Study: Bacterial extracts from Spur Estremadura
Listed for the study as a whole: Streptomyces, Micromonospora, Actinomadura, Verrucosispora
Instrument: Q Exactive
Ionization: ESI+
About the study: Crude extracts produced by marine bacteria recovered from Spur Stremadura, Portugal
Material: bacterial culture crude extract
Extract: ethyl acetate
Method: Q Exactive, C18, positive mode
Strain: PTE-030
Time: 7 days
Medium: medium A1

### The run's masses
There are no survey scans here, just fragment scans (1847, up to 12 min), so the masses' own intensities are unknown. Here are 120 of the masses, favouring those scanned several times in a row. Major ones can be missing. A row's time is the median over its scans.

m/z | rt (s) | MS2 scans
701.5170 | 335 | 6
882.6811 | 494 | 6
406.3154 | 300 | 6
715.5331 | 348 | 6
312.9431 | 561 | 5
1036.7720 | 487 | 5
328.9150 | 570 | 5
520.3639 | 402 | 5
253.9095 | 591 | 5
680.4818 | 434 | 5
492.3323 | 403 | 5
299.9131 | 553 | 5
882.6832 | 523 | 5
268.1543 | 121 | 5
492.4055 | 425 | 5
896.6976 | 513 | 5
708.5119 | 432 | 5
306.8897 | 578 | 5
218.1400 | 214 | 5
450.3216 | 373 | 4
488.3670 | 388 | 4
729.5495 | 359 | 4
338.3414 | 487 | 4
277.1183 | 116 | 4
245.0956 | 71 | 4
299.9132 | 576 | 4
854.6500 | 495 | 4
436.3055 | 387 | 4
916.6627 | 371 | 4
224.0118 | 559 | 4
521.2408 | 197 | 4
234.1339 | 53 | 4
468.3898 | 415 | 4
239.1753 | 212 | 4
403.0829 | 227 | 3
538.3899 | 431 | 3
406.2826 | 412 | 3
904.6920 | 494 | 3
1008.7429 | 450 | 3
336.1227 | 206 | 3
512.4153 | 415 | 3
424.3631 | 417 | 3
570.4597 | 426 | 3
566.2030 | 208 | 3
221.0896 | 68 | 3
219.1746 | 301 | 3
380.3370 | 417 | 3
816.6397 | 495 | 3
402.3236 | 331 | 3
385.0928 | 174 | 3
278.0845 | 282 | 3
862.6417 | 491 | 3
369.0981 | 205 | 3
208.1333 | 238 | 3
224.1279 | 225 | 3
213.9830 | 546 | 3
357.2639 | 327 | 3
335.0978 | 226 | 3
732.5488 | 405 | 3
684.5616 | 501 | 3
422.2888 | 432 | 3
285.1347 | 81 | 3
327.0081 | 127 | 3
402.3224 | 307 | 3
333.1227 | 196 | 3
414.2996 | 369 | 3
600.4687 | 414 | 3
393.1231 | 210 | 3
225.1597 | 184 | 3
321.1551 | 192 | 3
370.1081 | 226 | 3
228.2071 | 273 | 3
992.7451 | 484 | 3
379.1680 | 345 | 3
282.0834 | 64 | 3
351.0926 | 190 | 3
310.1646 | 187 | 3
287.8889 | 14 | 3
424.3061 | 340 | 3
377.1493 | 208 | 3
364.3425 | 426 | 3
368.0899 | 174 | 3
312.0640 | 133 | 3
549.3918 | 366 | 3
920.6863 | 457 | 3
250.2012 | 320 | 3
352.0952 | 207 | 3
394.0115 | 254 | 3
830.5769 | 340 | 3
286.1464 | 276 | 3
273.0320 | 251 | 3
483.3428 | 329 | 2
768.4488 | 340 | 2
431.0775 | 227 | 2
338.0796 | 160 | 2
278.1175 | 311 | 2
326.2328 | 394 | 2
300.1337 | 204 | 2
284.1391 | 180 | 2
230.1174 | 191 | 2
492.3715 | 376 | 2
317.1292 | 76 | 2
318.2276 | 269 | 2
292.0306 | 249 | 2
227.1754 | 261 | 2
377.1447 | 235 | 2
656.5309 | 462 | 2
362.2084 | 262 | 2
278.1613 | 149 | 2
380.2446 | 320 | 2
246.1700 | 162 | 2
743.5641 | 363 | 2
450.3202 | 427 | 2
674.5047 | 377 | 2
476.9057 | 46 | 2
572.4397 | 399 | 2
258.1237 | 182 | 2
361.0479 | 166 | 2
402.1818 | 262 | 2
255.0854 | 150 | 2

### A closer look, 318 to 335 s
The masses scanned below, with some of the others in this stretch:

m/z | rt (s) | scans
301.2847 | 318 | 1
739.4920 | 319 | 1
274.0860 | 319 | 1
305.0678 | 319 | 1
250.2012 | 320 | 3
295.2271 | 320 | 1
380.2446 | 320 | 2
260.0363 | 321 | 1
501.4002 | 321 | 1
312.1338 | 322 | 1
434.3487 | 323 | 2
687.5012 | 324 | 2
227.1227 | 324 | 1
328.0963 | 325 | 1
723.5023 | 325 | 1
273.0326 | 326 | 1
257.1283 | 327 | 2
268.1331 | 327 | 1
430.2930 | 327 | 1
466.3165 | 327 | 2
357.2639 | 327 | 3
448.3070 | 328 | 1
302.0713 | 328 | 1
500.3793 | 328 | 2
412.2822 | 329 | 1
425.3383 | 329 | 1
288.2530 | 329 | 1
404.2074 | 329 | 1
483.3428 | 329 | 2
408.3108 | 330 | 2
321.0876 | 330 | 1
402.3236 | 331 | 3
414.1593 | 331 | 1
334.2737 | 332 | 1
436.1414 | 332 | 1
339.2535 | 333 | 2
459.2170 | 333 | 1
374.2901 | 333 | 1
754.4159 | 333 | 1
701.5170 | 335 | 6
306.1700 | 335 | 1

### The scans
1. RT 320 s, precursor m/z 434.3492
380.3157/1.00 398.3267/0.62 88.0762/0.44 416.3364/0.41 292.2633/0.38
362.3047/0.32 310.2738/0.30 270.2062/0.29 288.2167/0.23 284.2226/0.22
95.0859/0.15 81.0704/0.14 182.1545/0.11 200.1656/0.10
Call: Mass differences fit 2 H2O to 398.3267. Formula candidates: C23H48NO6+, score 0.60. Top candidate: [M+H]+ of C23H47NO6. Under C23H48NO6+: fragment formulas: 416.3364 C23H46NO5+, 398.3267 C23H44NO4+, 380.3157 C23H42NO3+, 362.3047 C23H40NO2+, 288.2167 C15H30NO4+, 182.1545 C11H20NO+, 95.0859 C7H11+, 88.0762 C4H10NO+, 81.0704 C6H9+. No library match.

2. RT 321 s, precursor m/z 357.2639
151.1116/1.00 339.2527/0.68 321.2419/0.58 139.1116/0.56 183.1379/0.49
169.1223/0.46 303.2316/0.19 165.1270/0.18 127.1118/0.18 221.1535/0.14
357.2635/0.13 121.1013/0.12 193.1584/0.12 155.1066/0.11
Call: Ion formula C20H37O5+; adduct and structure open.
Fragment ions:
  121.1013: C9H13+
  127.1118: C8H15O+
  139.1116: C9H15O+
  151.1116: C10H15O+
  155.1066: C9H15O2+
  165.1270: C11H17O+
  169.1223: C10H17O2+
  183.1379: C11H19O2+
  193.1584: C13H21O+
  303.2316: C20H31O2+ (3 H2O lost)
  321.2419: C20H33O3+ (2 H2O lost)
  339.2527: C20H35O4+ (H2O lost)
  357.2635: precursor

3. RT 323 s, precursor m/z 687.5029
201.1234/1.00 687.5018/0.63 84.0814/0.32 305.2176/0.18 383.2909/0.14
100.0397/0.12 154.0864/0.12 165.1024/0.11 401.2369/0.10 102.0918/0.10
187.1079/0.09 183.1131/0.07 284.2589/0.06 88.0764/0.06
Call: Fragments with one fitting formula: 165.1024 C9H13N2O+, 154.0864 C8H12NO2+, 102.0918 C5H12NO+, 100.0397 C4H6NO2+, 88.0764 C4H10NO+, 84.0814 C5H10N+. Often a marker: 84.0814 (lysine or pipecolate immonium); isomers are possible. No formula scored well. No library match.

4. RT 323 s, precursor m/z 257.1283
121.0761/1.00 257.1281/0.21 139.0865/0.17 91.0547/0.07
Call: Ion formula C15H17N2O2+; adduct and structure open.
Fragment ions:
  91.0547: C7H7+
  121.0761: C7H9N2+
  139.0865: C7H11N2O+
  257.1281: precursor

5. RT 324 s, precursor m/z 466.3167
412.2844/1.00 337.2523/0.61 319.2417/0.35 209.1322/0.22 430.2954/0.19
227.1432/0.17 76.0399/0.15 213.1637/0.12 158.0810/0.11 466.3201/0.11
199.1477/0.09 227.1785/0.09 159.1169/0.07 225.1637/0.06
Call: Neutral formula C26H43NO6 ([M+H]+); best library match glycocholic acid, SMILES CC(CCC(=O)NCC(=O)O)C1CCC2C3C(O)CC4CC(O)CCC4(C)C3CC(O)C12C. (Lipids and lipid-like molecules > Steroids and steroid derivatives).
Fragment ions:
  76.0399: C2H6NO2+
  158.0810: C7H12NO3+
  159.1169: C12H15+
  199.1477: C15H19+
  209.1322: C16H17+
  213.1637: C16H21+
  225.1637: C17H21+
  227.1432: C16H19O+
  227.1785: C17H23+
  319.2417: C24H31+
  337.2523: C24H33O+
  412.2844: C26H38NO3+ (3 H2O lost)
  430.2954: C26H40NO4+ (2 H2O lost)
  466.3201: precursor

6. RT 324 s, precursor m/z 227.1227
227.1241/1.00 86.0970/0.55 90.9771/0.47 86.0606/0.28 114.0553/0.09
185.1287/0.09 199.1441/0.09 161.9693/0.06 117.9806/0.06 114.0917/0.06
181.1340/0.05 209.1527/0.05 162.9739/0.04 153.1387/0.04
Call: Fragments with one fitting formula: 153.1387 C9H17N2+, 114.0917 C6H12NO+, 86.0970 C5H12N+, 86.0606 C4H8NO+. Often a marker: 86.0970 (leucine or isoleucine immonium); isomers are possible. No formula scored well. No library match.

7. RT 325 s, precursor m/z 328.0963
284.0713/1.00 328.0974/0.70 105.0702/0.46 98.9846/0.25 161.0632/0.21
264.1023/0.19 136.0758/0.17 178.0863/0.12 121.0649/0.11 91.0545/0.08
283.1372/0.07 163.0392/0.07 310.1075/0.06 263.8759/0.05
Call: Fragments with one fitting formula: 136.0758 C8H10NO+, 121.0649 C8H9O+, 105.0702 C8H9+, 91.0545 C7H7+. Often a marker: 136.0758 (tyrosine immonium); isomers are possible. Formula candidates: C21H14NO3+, score 0.30; C13H18N3O5S+, score 0.24. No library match.

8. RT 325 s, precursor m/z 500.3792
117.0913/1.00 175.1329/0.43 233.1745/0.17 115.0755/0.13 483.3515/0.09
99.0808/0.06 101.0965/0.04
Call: [M+NH4]+ of C24H50O9, probably PPG (8), CC(O)COC(C)COC(C)COC(C)COC(C)COC(C)COC(C)COC(C)CO. Likely class: Organooxygen compounds.
Possible structures for C24H50O9 [M+NH4]+ (probability):
  0.77 PPG (8), CC(O)COC(C)COC(C)COC(C)COC(C)COC(C)COC(C)COC(C)CO
  0.05 OCCCOCCCOCCCOCCCOCCCOCCCOCCCOCCCO
  0.04 CC(O)COC(C)COC(C)COC(C)COCC(C)OCC(C)OCC(C)OCC(C)O
  0.14 none of these
Fragment ions:
  99.0808: C6H11O+
  101.0965: C6H13O+
  115.0755: C6H11O2+
  117.0913: C6H13O2+
  175.1329: C9H19O3+
  233.1745: C12H25O4+
  483.3515: C24H51O9+ (NH3 lost)

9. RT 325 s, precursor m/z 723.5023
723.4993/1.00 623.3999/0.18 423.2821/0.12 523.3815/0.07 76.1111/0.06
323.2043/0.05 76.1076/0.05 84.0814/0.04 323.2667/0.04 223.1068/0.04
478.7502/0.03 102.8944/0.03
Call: Likely formula C35H68N6O8 ([M+Na]+, ion C35H68N6NaO8+). Another ion of the same compound would help confirm this.
Fragment ions:
  84.0814: C5H10N+
  223.1068: C11H15N2O3+
  623.3999: C30H56N4NaO8+
  723.4993: precursor

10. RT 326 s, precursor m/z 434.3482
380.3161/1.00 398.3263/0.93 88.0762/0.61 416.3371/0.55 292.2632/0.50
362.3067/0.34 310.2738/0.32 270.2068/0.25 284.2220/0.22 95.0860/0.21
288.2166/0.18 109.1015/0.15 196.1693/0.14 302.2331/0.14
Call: Mass differences fit H2O to 416.3371, 2 H2O to 398.3263, 3 H2O to 380.3161. Formula candidates: C23H48NO6+, score 0.88. Top candidate: [M+H]+ of C23H47NO6. Under C23H48NO6+: fragments: 416.3371 C23H46NO5+, 398.3263 C23H44NO4+, 380.3161 C23H42NO3+, 362.3067 C23H40NO2+, 302.2331 C16H32NO4+, 288.2166 C15H30NO4+, 196.1693 C12H22NO+, 109.1015 C8H13+, 95.0860 C7H11+, 88.0762 C4H10NO+. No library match.

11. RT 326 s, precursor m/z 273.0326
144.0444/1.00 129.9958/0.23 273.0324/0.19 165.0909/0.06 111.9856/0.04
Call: Ion formula C13H9N2O3S+; adduct and structure open. Likely class: Indoles and derivatives.
Fragment ions:
  111.9856: C4H2NOS+
  129.9958: C4H4NO2S+
  144.0444: C9H6NO+
  273.0324: precursor

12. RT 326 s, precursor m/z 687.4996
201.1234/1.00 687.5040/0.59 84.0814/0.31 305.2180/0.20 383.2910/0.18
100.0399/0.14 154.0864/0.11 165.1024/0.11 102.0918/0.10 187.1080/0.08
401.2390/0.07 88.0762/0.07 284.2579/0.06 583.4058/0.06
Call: Fragments with one fitting formula: 165.1024 C9H13N2O+, 154.0864 C8H12NO2+, 102.0918 C5H12NO+, 100.0399 C4H6NO2+, 88.0762 C4H10NO+, 84.0814 C5H10N+. Often a marker: 84.0814 (lysine or pipecolate immonium); isomers are possible. No formula scored well. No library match.

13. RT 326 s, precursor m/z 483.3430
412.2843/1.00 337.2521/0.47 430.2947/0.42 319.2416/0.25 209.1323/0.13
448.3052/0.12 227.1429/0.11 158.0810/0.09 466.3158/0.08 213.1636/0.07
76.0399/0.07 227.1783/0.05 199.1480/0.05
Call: Elutes with scan 5, and together they fit one molecule, C26H43NO6, as [M+H]+ there and [M+NH4]+ here. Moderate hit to glycocholic acid, CC(CCC(=O)NCC(=O)O)C1CCC2C3C(O)CC4CC(O)CCC4(C)C3CC(O)C12C; C26H43NO6 as [M+NH4]+. The formula is firmer than the structure. Compound class: Lipids and lipid-like molecules / Steroids and steroid derivatives.
Fragment ions:
  76.0399: C2H6NO2+
  158.0810: C7H12NO3+
  199.1480: C15H19+
  209.1323: C16H17+
  213.1636: C16H21+
  227.1429: C16H19O+
  227.1783: C17H23+
  319.2416: C24H31+
  337.2521: C24H33O+
  412.2843: C26H38NO3+
  430.2947: C26H40NO4+ (2 H2O + NH3 lost)

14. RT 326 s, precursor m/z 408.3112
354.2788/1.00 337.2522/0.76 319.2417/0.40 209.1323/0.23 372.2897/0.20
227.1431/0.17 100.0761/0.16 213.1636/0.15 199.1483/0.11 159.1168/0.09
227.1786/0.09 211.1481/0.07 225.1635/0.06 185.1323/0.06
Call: Level 3: related to the [M+H]+ ion of glycocholic acid, CC(CCC(=O)NCC(=O)O)C1CCC2C3C(O)CC4CC(O)CCC4(C)C3CC(O)C12C, with -C2H2O2 (-58.0055 Da). Formula C24H41NO4, [M+H]+. The scaffold is a hypothesis.
Fragment ions:
  100.0761: C5H10NO+
  159.1168: C12H15+
  185.1323: C14H17+
  199.1483: C15H19+
  209.1323: C16H17+
  211.1481: C16H19+
  213.1636: C16H21+
  319.2417: C24H31+
  337.2522: C24H33O+
  354.2788: C24H36NO+ (3 H2O lost)
  372.2897: C24H38NO2+ (2 H2O lost)

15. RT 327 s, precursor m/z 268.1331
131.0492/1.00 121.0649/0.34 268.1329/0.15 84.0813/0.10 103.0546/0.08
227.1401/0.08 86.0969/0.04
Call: [M+H]+ of C17H17NO2, probably N-trans-cinnamoyltyramine, O=C(C=Cc1ccccc1)NCCc1ccc(O)cc1. Likely class: Cinnamic acids and derivatives.
Possible structures for C17H17NO2 [M+H]+ (probability):
  0.72 N-trans-cinnamoyltyramine, O=C(C=Cc1ccccc1)NCCc1ccc(O)cc1
  0.28 none of these
Fragment ions:
  84.0813: C5H10N+
  86.0969: C5H12N+
  103.0546: C8H7+
  121.0649: C8H9O+
  131.0492: C9H7O+
  268.1329: precursor

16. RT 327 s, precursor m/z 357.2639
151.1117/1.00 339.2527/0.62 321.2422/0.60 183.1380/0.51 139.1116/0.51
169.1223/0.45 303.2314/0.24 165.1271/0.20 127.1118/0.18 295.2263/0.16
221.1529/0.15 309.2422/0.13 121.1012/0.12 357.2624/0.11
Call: Likely formula C20H36O5 ([M+H]+, ion C20H37O5+).
Possible structures for C20H36O5 [M+H]+ (probability):
  0.09 Lagochilin, CC1CCC2C(C)(CO)C(O)CCC2(C)C12CCC(CO)(CCO)O2
  0.04 CC(C)(O)C1CCC(C)(C2CCC(C3(C)CCC(C(C)(C)O)O3)O2)O1
  0.87 none of these
Fragment ions:
  121.1012: C9H13+
  127.1118: C8H15O+
  139.1116: C9H15O+
  151.1117: C10H15O+
  165.1271: C11H17O+
  169.1223: C10H17O2+
  183.1380: C11H19O2+
  295.2263: C18H31O3+ (C2H6O2 lost)
  303.2314: C20H31O2+ (3 H2O lost)
  309.2422: C19H33O3+ (CH4O2 lost)
  321.2422: C20H33O3+ (2 H2O lost)
  339.2527: C20H35O4+ (H2O lost)
  357.2624: precursor

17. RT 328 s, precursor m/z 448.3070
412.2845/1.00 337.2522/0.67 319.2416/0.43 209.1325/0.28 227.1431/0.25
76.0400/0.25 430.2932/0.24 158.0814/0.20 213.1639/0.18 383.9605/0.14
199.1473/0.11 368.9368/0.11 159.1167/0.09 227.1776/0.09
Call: Comes out with scan 5, and the two masses fit one molecule, C26H43NO6, as [M+H]+ there and [M+H-H2O]+ here. glycocholic acid, C26H43NO6, [M+H-H2O]+, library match (level 2). SMILES C12(C)C(O)CC3C(C(O)CC4CC(O)CCC43C)C1CCC2C(C)CCC(=O)NCC(=O)O. (Lipids and lipid-like molecules / Steroids and steroid derivatives).
Fragment ions:
  76.0400: C2H6NO2+
  158.0814: C7H12NO3+
  159.1167: C12H15+
  199.1473: C15H19+
  209.1325: C16H17+
  213.1639: C16H21+
  227.1431: C16H19O+
  319.2416: C24H31+
  337.2522: C24H33O+
  412.2845: C26H38NO3+ (2 H2O lost)
  430.2932: C26H40NO4+ (H2O lost)

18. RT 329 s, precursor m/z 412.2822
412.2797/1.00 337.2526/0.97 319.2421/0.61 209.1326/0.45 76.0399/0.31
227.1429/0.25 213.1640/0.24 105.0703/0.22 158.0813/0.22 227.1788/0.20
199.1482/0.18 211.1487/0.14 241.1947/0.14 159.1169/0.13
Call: Fragments with one fitting formula: 159.1169 C12H15+, 158.0813 C7H12NO3+, 105.0703 C8H9+, 76.0399 C2H6NO2+. No formula scored well. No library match.

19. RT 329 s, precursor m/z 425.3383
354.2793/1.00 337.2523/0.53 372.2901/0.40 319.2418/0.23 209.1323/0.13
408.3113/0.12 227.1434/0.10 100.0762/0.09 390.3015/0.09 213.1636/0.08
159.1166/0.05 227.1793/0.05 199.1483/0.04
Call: Elutes with scan 14, and the two masses fit one molecule, C24H41NO4, as [M+H]+ there and [M+NH4]+ here. Tentatively CC(CCC(N)=O)C1CCC2C3C(O)CC4CC(O)CCC4(C)C3CC(O)C12C (C24H41NO4, [M+NH4]+).
Possible structures for C24H41NO4 [M+NH4]+ (probability):
  0.57 CC(CCC(N)=O)C1CCC2C3C(O)CC4CC(O)CCC4(C)C3CC(O)C12C
  0.43 none of these
Fragment ions:
  100.0762: C5H10NO+
  159.1166: C12H15+
  199.1483: C15H19+
  209.1323: C16H17+
  213.1636: C16H21+
  227.1434: C16H19O+
  227.1793: C17H23+
  354.2793: C24H36NO+
  372.2901: C24H38NO2+ (2 H2O + NH3 lost)
  390.3015: C24H40NO3+ (H2O + NH3 lost)
  408.3113: C24H42NO4+ (NH3 lost)

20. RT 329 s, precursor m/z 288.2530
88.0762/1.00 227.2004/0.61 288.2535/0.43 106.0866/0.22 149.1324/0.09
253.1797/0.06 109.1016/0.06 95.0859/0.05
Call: Likely formula C16H33NO3 ([M+H]+, ion C16H34NO3+).
Fragment ions:
  88.0762: C4H10NO+
  95.0859: C7H11+
  106.0866: C4H12NO2+
  109.1016: C8H13+
  149.1324: C11H17+
  227.2004: C14H27O2+ (C2H7NO lost)
  288.2535: precursor

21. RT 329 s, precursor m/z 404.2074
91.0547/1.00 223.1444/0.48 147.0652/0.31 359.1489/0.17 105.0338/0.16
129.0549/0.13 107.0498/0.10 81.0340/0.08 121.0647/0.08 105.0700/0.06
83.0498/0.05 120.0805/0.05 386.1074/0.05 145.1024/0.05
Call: Ion formula C22H30NO6+; adduct and structure open.
Fragment ions:
  81.0340: C5H5O+
  83.0498: C5H7O+
  91.0547: C7H7+
  105.0338: C7H5O+
  105.0700: C8H9+
  107.0498: C7H7O+
  121.0647: C8H9O+
  129.0549: C6H9O3+
  147.0652: C6H11O4+
  359.1489: C20H23O6+ (C2H7N lost)

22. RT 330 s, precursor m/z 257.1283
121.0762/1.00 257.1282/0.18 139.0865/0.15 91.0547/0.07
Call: Ion formula C15H17N2O2+; adduct and structure open.
Fragment ions:
  91.0547: C7H7+
  121.0762: C7H9N2+
  139.0865: C7H11N2O+
  257.1282: precursor

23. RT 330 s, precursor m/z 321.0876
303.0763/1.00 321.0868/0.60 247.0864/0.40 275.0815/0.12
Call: Likely formula C18H12N2O4 ([M+H]+, ion C18H13N2O4+).
Fragment ions:
  247.0864: C16H11N2O+ (C2H2O3 lost)
  275.0815: C17H11N2O2+ (CH2O2 lost)
  303.0763: C18H11N2O3+ (H2O lost)
  321.0868: precursor

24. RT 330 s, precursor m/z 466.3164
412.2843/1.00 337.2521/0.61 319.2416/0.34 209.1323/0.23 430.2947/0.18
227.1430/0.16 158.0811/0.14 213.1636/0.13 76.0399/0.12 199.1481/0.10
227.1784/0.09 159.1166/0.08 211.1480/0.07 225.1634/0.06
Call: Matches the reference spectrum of glycocholic acid. Formula C26H43NO6, ion [M+H]+, structure CC(CCC(=O)NCC(=O)O)C1CCC2C3C(O)CC4CC(O)CCC4(C)C3CC(O)C12C. No standard was run, so an isomer is possible. (Lipids and lipid-like molecules > Steroids and steroid derivatives).
Fragment ions:
  76.0399: C2H6NO2+
  158.0811: C7H12NO3+
  159.1166: C12H15+
  199.1481: C15H19+
  209.1323: C16H17+
  211.1480: C16H19+
  213.1636: C16H21+
  225.1634: C17H21+
  227.1430: C16H19O+
  227.1784: C17H23+
  319.2416: C24H31+
  337.2521: C24H33O+
  412.2843: C26H38NO3+ (3 H2O lost)
  430.2947: C26H40NO4+ (2 H2O lost)

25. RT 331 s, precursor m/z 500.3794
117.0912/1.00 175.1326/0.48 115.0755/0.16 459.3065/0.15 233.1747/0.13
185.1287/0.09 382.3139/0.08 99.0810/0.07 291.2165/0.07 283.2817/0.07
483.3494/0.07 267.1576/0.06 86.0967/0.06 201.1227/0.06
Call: Fragments with one fitting formula: 117.0912 C6H13O2+, 115.0755 C6H11O2+, 99.0810 C6H11O+, 86.0967 C5H12N+. No formula scored well. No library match.

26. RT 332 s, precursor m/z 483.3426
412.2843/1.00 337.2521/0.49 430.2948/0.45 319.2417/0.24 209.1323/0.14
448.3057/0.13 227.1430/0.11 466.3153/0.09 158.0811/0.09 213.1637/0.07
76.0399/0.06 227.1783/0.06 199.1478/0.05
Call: Comes out with scan 5, and together they fit one molecule, C26H43NO6, as [M+H]+ there and [M+NH4]+ here. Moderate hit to glycocholic acid, CC(CCC(=O)NCC(=O)O)C1CCC2C3C(O)CC4CC(O)CCC4(C)C3CC(O)C12C; C26H43NO6 as [M+NH4]+. The formula is firmer than the structure.
Fragment ions:
  76.0399: C2H6NO2+
  158.0811: C7H12NO3+
  199.1478: C15H19+
  209.1323: C16H17+
  213.1637: C16H21+
  227.1430: C16H19O+
  227.1783: C17H23+
  319.2417: C24H31+
  337.2521: C24H33O+
  412.2843: C26H38NO3+
  430.2948: C26H40NO4+ (2 H2O + NH3 lost)

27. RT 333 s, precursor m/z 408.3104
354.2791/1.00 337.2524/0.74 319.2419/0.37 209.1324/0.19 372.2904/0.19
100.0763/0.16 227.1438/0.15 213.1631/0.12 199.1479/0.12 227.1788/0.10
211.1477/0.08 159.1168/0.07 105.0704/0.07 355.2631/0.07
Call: Comes out with scan 19, and together they fit one molecule, C24H41NO4, as [M+NH4]+ there and [M+H]+ here. The ion is then C24H42NO4+.
Fragment ions:
  100.0763: C5H10NO+
  105.0704: C8H9+
  159.1168: C12H15+
  199.1479: C15H19+
  209.1324: C16H17+
  211.1477: C16H19+
  213.1631: C16H21+
  319.2419: C24H31+
  337.2524: C24H33O+
  354.2791: C24H36NO+ (3 H2O lost)
  355.2631: C24H35O2+ (2 H2O + NH3 lost)
  372.2904: C24H38NO2+ (2 H2O lost)

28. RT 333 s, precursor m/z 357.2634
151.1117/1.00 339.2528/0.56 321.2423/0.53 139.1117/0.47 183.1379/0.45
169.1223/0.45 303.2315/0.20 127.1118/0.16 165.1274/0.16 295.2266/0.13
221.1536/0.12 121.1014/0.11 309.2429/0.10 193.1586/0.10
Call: Likely formula C20H36O5 ([M+H]+, ion C20H37O5+).
Possible structures for C20H36O5 [M+H]+ (probability):
  0.09 Lagochilin, CC1CCC2C(C)(CO)C(O)CCC2(C)C12CCC(CO)(CCO)O2
  0.04 CC(C)(O)C1CCC(C)(C2CCC(C3(C)CCC(C(C)(C)O)O3)O2)O1
  0.87 none of these
Fragment ions:
  121.1014: C9H13+
  127.1118: C8H15O+
  139.1117: C9H15O+
  151.1117: C10H15O+
  165.1274: C11H17O+
  169.1223: C10H17O2+
  183.1379: C11H19O2+
  193.1586: C13H21O+
  295.2266: C18H31O3+ (C2H6O2 lost)
  303.2315: C20H31O2+ (3 H2O lost)
  309.2429: C19H33O3+ (CH4O2 lost)
  321.2423: C20H33O3+ (2 H2O lost)
  339.2528: C20H35O4+ (H2O lost)

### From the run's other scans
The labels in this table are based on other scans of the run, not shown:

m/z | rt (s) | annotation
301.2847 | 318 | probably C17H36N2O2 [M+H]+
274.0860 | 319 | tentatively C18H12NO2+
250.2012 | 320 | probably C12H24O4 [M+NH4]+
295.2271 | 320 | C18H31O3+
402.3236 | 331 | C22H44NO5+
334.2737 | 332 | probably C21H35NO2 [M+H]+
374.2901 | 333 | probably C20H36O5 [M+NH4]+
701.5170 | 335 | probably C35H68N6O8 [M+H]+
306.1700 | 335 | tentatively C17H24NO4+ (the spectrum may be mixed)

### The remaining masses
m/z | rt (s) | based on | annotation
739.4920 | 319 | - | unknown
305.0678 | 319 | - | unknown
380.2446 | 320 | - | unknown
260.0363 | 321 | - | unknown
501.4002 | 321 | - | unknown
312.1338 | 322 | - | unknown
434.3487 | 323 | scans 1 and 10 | unknown
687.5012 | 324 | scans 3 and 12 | unknown
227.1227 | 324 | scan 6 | unknown
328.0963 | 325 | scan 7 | unknown
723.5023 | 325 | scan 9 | probably C35H68N6O8 [M+Na]+
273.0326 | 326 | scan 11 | C13H9N2O3S+
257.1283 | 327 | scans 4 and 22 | C15H17N2O2+
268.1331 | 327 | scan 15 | likely N-trans-cinnamoyltyramine, C17H17NO2 [M+H]+
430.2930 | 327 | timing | probably [M+Na]+ of the molecule that gives 425.3383 (C24H41NO4)
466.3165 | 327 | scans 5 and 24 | putatively glycocholic acid, C26H43NO6 [M+H]+
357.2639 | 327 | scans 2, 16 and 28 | probably C20H36O5 [M+H]+
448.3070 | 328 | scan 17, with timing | probably [M+H-H2O]+ of the molecule that gives 466.3165 (putatively glycocholic acid)
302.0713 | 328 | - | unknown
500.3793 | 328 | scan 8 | likely PPG (8), C24H50O9 [M+NH4]+, usually a lab contaminant
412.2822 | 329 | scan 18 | unknown
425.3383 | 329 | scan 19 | tentatively CC(CCC(N)=O)C1CCC2C3C(O)CC4CC(O)CCC4(C)C3CC(O)C12C, C24H41NO4 [M+NH4]+
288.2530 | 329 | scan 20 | probably C16H33NO3 [M+H]+
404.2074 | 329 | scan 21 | C22H30NO6+
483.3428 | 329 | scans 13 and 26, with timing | probably [M+NH4]+ of the molecule that gives 466.3165 (putatively glycocholic acid)
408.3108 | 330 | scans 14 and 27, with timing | probably [M+H]+ of the molecule that gives 425.3383 (C24H41NO4)
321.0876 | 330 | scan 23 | probably C18H12N2O4 [M+H]+
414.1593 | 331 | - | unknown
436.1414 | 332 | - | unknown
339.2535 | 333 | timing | probably [M+H-H2O]+ of the molecule that gives 374.2901 (C20H36O5)
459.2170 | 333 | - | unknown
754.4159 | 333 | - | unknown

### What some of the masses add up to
- At 327 s, 3 masses probably come from one molecule, putatively glycocholic acid (C26H43NO6): 466.3165 [M+H]+, 483.3428 [M+NH4]+ and 448.3070 [M+H-H2O]+.
- At 329 s, 3 masses probably come from one molecule, tentatively CC(CCC(N)=O)C1CCC2C3C(O)CC4CC(O)CCC4(C)C3CC(O)C12C (C24H41NO4): 425.3383 [M+NH4]+, 408.3108 [M+H]+ and 430.2930 [M+Na]+.
- At 333 s, 2 masses probably come from one molecule, C20H36O5: 374.2901 [M+NH4]+ and 339.2535 [M+H-H2O]+.